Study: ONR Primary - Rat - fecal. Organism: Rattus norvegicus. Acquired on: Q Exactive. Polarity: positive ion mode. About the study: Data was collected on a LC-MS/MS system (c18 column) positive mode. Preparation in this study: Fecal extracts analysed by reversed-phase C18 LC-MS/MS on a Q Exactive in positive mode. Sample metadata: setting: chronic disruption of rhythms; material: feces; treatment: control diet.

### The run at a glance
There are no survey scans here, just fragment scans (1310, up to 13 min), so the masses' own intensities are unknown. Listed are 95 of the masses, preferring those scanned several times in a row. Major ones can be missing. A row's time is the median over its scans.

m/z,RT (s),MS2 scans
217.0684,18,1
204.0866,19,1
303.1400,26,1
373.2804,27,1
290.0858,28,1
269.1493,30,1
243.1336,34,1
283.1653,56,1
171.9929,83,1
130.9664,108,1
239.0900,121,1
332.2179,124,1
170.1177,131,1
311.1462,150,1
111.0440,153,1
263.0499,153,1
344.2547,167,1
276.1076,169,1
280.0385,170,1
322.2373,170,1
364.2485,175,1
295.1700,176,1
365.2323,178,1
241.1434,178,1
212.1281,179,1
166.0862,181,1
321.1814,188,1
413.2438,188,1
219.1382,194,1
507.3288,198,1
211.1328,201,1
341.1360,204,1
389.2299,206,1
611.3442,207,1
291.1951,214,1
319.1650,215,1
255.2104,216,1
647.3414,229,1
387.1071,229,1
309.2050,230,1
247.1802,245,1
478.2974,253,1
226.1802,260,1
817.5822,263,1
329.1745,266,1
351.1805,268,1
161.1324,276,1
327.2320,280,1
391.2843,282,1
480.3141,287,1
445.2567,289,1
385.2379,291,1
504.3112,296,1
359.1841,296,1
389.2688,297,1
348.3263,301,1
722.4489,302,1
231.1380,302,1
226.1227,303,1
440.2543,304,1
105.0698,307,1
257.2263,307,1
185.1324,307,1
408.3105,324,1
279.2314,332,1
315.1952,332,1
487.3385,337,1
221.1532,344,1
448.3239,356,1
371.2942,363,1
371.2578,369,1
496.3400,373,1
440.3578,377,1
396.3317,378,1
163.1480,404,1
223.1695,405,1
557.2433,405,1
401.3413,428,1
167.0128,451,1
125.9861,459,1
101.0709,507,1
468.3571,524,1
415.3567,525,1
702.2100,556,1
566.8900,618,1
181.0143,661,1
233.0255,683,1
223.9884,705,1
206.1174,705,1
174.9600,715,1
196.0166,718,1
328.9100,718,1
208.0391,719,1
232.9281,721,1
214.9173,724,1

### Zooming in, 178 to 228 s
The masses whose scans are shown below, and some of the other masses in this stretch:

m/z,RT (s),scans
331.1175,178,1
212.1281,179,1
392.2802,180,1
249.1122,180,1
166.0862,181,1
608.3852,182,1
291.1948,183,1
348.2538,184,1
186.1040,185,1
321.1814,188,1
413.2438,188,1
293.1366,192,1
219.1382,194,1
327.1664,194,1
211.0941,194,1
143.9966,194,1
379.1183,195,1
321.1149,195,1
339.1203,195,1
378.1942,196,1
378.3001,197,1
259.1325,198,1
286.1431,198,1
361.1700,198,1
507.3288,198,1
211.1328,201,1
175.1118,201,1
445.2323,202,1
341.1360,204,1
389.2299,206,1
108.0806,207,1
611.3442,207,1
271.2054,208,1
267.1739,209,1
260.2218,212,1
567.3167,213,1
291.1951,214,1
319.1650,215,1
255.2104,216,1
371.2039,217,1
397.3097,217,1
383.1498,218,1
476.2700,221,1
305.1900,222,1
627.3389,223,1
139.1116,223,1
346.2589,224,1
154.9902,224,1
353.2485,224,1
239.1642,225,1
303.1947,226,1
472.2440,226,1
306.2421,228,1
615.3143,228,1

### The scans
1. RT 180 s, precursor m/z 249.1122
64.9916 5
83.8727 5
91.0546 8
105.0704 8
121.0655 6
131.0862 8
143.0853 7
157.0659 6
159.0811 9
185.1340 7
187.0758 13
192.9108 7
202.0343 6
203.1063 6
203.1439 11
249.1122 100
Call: The ion is C14H17O4+. (p = 0.97).
Peak formulas, by exact mass:
91.0546 C7H7+
105.0704 C8H9+
121.0655 C8H9O+
131.0862 C10H11+
143.0853 C11H11+
157.0659 C11H9O+
159.0811 C11H11O+
187.0758 C12H11O2+
203.1063 C13H15O2+
249.1122 C14H17O4+ precursor
Possible structures for C14H16O4 [M+H]+ (probability):
10% Gelastatin B, CC=CC=CC=C1C=C(CCC(=O)O)C(=O)OC1
4% CC1OC2(C=CC1=O)CC1(C)OC2(C)C=CC1=O
86% not listed

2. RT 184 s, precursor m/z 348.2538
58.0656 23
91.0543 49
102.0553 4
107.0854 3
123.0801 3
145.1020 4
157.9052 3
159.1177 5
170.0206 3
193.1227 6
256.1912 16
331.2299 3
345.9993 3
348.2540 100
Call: The ion is C21H34NO3+. (p = 1.00).
Peak formulas, by exact mass:
58.0656 C3H8N+
91.0543 C7H7+
102.0553 C4H8NO2+
107.0854 C8H11+
123.0801 C8H11O+
145.1020 C11H13+
159.1177 C12H15+
193.1227 C12H17O2+
256.1912 C14H26NO3+
348.2540 C21H34NO3+ precursor

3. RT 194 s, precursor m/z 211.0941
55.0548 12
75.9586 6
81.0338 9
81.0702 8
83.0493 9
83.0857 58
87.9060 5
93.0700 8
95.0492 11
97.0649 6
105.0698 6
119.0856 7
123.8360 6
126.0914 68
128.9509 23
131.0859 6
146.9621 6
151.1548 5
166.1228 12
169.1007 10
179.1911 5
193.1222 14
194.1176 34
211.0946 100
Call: Ion formula probably C9H16NaO4+.

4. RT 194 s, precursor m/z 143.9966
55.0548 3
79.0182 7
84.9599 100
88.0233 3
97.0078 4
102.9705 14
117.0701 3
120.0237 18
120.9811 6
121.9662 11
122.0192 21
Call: Likely inorganic or metal-containing ion. This scan alone may not settle the call. (p = 0.78)

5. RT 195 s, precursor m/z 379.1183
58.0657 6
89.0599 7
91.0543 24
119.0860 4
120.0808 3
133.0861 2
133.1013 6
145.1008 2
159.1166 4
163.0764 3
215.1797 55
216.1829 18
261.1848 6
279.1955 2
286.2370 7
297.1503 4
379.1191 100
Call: Likely formula C17H24O6S ([M+Na]+, ion C17H24NaO6S+). Another ion of the same compound would help confirm this. (p = 0.88).
Peak formulas, by exact mass:
89.0599 C4H9O2+
91.0543 C7H7+
119.0860 C9H11+
133.1013 C10H13+
159.1166 C12H15+
163.0764 C10H11O2+
215.1797 C16H23+
379.1191 C17H24NaO6S+ precursor

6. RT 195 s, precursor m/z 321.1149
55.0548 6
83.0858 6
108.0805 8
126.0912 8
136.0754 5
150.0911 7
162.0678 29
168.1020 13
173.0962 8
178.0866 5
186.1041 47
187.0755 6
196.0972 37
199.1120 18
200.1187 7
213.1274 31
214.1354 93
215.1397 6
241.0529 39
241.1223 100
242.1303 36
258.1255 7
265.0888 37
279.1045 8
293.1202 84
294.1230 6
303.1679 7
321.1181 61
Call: Losses from the precursor: CO to 293.1202. By mass alone: 108.0805 C7H10N+, 83.0858 C6H11+, 55.0548 C4H7+. Ranked ion formulas (unconfirmed): C17H21O4S+ 0.32.

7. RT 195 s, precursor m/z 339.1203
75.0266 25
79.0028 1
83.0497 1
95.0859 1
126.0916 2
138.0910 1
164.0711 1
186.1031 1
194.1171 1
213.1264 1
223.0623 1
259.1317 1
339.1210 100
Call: The ion is C18H20NaO5+. Another ion of the same compound would help confirm this.

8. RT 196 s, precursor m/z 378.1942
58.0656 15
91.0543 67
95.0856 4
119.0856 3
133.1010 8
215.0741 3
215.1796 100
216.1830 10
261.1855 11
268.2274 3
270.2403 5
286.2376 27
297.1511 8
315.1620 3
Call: Ranked ion formulas (unconfirmed): C17H32NO6S+ 0.63. Top candidate: [M+H]+ of C17H31NO6S. Assuming C17H32NO6S+: assigned product ions: 297.1511 C16H25O3S+, 286.2376 C16H32NO3+, 215.1796 C16H23+, 133.1010 C10H13+, 91.0543 C7H7+, 58.0656 C3H8N+.

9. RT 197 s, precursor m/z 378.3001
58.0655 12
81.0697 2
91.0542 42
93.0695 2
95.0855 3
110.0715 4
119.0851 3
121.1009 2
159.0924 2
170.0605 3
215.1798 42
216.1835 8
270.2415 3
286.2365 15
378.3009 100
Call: Likely formula C23H40NO3 ([M]+, ion C23H40NO3+). (p = 0.74).
Peak formulas, by exact mass:
58.0655 C3H8N+
81.0697 C6H9+
91.0542 C7H7+
93.0695 C7H9+
95.0855 C7H11+
119.0851 C9H11+
121.1009 C9H13+
215.1798 C16H23+
378.3009 C23H40NO3+ precursor
Possible structures for C23H40NO3 [M]+ (probability):
17% C[N+](C)(CCCCCCCCCCCCC(O)C(=O)O)Cc1ccccc1 (in silico)
83% not listed

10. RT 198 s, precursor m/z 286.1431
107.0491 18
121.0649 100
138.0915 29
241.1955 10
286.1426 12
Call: [M+H]+ of C17H19NO3, probably 3-(4-hydroxyphenyl)-N-[2-(4-hydroxyphenyl)ethyl]propanamide, O=C(CCc1ccc(O)cc1)NCCc1ccc(O)cc1. (p = 0.72).
Peak formulas, by exact mass:
107.0491 C7H7O+ hydroxybenzyl
121.0649 C8H9O+ (*CCc1ccc(O)cc1)
138.0915 C8H12NO+ (*NCCc1ccc(O)cc1)
286.1426 C17H20NO3+ precursor
Possible structures for C17H19NO3 [M+H]+ (probability):
72% 3-(4-hydroxyphenyl)-N-[2-(4-hydroxyphenyl)ethyl]propanamide, O=C(CCc1ccc(O)cc1)NCCc1ccc(O)cc1
28% not listed

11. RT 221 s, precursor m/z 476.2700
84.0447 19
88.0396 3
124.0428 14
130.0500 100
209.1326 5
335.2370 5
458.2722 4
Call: By mass alone: 130.0500 C5H8NO3+, 84.0447 C4H6NO+. Possible markers: 84.0447 (glutamate or glutamine fragment).

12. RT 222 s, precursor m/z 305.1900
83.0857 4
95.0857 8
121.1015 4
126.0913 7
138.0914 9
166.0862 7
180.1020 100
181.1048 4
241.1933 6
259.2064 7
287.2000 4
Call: By mass alone: 126.0913 C7H12NO+, 95.0857 C7H11+.

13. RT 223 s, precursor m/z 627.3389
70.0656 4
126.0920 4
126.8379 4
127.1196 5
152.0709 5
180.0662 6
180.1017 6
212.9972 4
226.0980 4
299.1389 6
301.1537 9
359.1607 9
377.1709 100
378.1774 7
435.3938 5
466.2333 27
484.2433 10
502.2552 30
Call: Ion formula probably C33H47N4O8+. (p = 0.63).
Peak formulas, by exact mass:
70.0656 C4H8N+
126.0920 C7H12NO+
152.0709 C8H10NO2+
180.0662 C9H10NO3+
180.1017 C10H14NO2+
226.0980 C13H12N3O+
299.1389 C17H19N2O3+
301.1537 C17H21N2O3+
359.1607 C19H23N2O5+
377.1709 C19H25N2O6+
466.2333 C26H32N3O5+
484.2433 C26H34N3O6+
502.2552 C26H36N3O7+

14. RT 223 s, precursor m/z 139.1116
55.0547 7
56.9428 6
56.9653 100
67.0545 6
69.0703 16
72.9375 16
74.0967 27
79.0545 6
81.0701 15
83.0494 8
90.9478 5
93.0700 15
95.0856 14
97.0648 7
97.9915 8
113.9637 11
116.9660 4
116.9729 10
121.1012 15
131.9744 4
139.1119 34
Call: The ion is C9H15O+. Much of the strong signal is not assigned to this ion.

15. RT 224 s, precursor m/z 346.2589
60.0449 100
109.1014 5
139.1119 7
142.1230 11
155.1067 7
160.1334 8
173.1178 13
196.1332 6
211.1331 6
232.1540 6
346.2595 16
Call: Ion formula probably C18H36NO5+. This scan alone may not settle the call. (p = 0.86).
Peak formulas, by exact mass:
60.0449 C2H6NO+
109.1014 C8H13+
139.1119 C9H15O+
142.1230 C8H16NO+
155.1067 C9H15O2+
160.1334 C8H18NO2+
173.1178 C9H17O3+
232.1540 C11H22NO4+
346.2595 C18H36NO5+ precursor

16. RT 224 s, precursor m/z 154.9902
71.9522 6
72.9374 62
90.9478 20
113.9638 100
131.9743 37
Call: Likely inorganic or metal-containing ion. (p = 0.80)

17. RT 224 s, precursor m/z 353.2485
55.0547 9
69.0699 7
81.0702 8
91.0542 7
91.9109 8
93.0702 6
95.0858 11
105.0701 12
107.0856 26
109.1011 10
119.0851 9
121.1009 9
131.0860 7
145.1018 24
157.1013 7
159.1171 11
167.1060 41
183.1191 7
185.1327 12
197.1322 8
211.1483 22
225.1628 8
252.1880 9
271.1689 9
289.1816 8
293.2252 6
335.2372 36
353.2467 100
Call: Ion formula probably C24H33O2+. (p = 0.78).
Peak formulas, by exact mass:
55.0547 C4H7+
69.0699 C5H9+
81.0702 C6H9+
91.0542 C7H7+
93.0702 C7H9+
95.0858 C7H11+
105.0701 C8H9+
107.0856 C8H11+
109.1011 C8H13+
119.0851 C9H11+
121.1009 C9H13+
131.0860 C10H11+
145.1018 C11H13+
157.1013 C12H13+
159.1171 C12H15+
167.1060 C10H15O2+
185.1327 C14H17+
197.1322 C15H17+
211.1483 C16H19+
252.1880 C19H24+•
271.1689 C18H23O2+
335.2372 C24H31O+
353.2467 C24H33O2+ precursor

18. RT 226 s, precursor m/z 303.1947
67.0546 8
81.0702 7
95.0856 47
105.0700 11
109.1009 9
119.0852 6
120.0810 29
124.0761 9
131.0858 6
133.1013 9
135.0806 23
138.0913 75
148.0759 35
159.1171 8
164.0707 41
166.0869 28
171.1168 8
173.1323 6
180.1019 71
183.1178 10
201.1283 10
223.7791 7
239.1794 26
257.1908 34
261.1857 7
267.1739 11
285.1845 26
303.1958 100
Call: Losses from the precursor: H2O to 285.1845, 2 H2O to 267.1739, CH2O2 to 257.1908, CH2O2 + H2O to 239.1794. By mass alone: 173.1323 C13H17+, 171.1168 C13H15+, 159.1171 C12H15+, 138.0913 C8H12NO+, 135.0806 C9H11O+, 133.1013 C10H13+, 131.0858 C10H11+, 124.0761 C7H10NO+, 119.0852 C9H11+, 109.1009 C8H13+, 105.0700 C8H9+, 95.0856 C7H11+, 81.0702 C6H9+, 67.0546 C5H7+.

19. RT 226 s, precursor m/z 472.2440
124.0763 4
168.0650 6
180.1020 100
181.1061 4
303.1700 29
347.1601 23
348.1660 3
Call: The ion is C25H34N3O6+. This scan alone may not settle the call. (p = 0.93).
Peak formulas, by exact mass:
168.0650 C8H10NO3+
180.1020 C10H14NO2+
303.1700 C17H23N2O3+
347.1601 C18H23N2O5+

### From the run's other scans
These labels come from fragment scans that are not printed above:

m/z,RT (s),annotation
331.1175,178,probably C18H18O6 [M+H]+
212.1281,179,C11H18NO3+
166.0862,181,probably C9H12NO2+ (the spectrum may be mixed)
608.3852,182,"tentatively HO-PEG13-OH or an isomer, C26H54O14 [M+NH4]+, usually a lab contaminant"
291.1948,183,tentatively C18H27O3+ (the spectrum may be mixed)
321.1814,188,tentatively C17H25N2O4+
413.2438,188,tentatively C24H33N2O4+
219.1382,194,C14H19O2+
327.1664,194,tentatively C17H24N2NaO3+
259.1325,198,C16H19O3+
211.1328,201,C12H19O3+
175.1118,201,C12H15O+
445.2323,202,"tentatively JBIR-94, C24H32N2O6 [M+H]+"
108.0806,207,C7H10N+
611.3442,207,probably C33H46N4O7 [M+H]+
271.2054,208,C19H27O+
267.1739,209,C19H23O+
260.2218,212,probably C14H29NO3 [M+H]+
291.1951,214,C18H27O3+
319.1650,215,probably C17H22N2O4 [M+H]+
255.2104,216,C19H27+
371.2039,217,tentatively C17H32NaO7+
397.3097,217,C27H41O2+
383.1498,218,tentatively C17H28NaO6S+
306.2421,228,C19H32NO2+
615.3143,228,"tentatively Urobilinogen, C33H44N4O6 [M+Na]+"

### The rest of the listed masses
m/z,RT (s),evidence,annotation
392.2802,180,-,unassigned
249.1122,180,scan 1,C14H17O4+
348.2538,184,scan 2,C21H34NO3+
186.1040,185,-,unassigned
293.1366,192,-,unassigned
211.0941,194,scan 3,tentatively C9H16NaO4+
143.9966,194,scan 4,probably an inorganic or metal-containing ion
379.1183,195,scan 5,probably C17H24O6S [M+Na]+
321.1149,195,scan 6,unassigned
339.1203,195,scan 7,probably C18H20NaO5+
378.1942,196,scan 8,unassigned
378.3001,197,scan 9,probably C23H40NO3 [M]+
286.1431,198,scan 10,"likely 3-(4-hydroxyphenyl)-N-[2-(4-hydroxyphenyl)ethyl]propanamide, C17H19NO3 [M+H]+"
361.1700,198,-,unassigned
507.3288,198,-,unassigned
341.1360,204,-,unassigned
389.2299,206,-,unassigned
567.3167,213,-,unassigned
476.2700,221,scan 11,unassigned
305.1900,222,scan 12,unassigned
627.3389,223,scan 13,tentatively C33H47N4O8+
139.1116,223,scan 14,probably C9H15O+ (the spectrum may be mixed)
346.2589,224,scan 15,tentatively C18H36NO5+
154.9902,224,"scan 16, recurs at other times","probably an inorganic or metal-containing ion (perhaps background, or a peak's tail)"
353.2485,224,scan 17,tentatively C24H33O2+
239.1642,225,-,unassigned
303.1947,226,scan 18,unassigned
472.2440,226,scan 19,probably C25H34N3O6+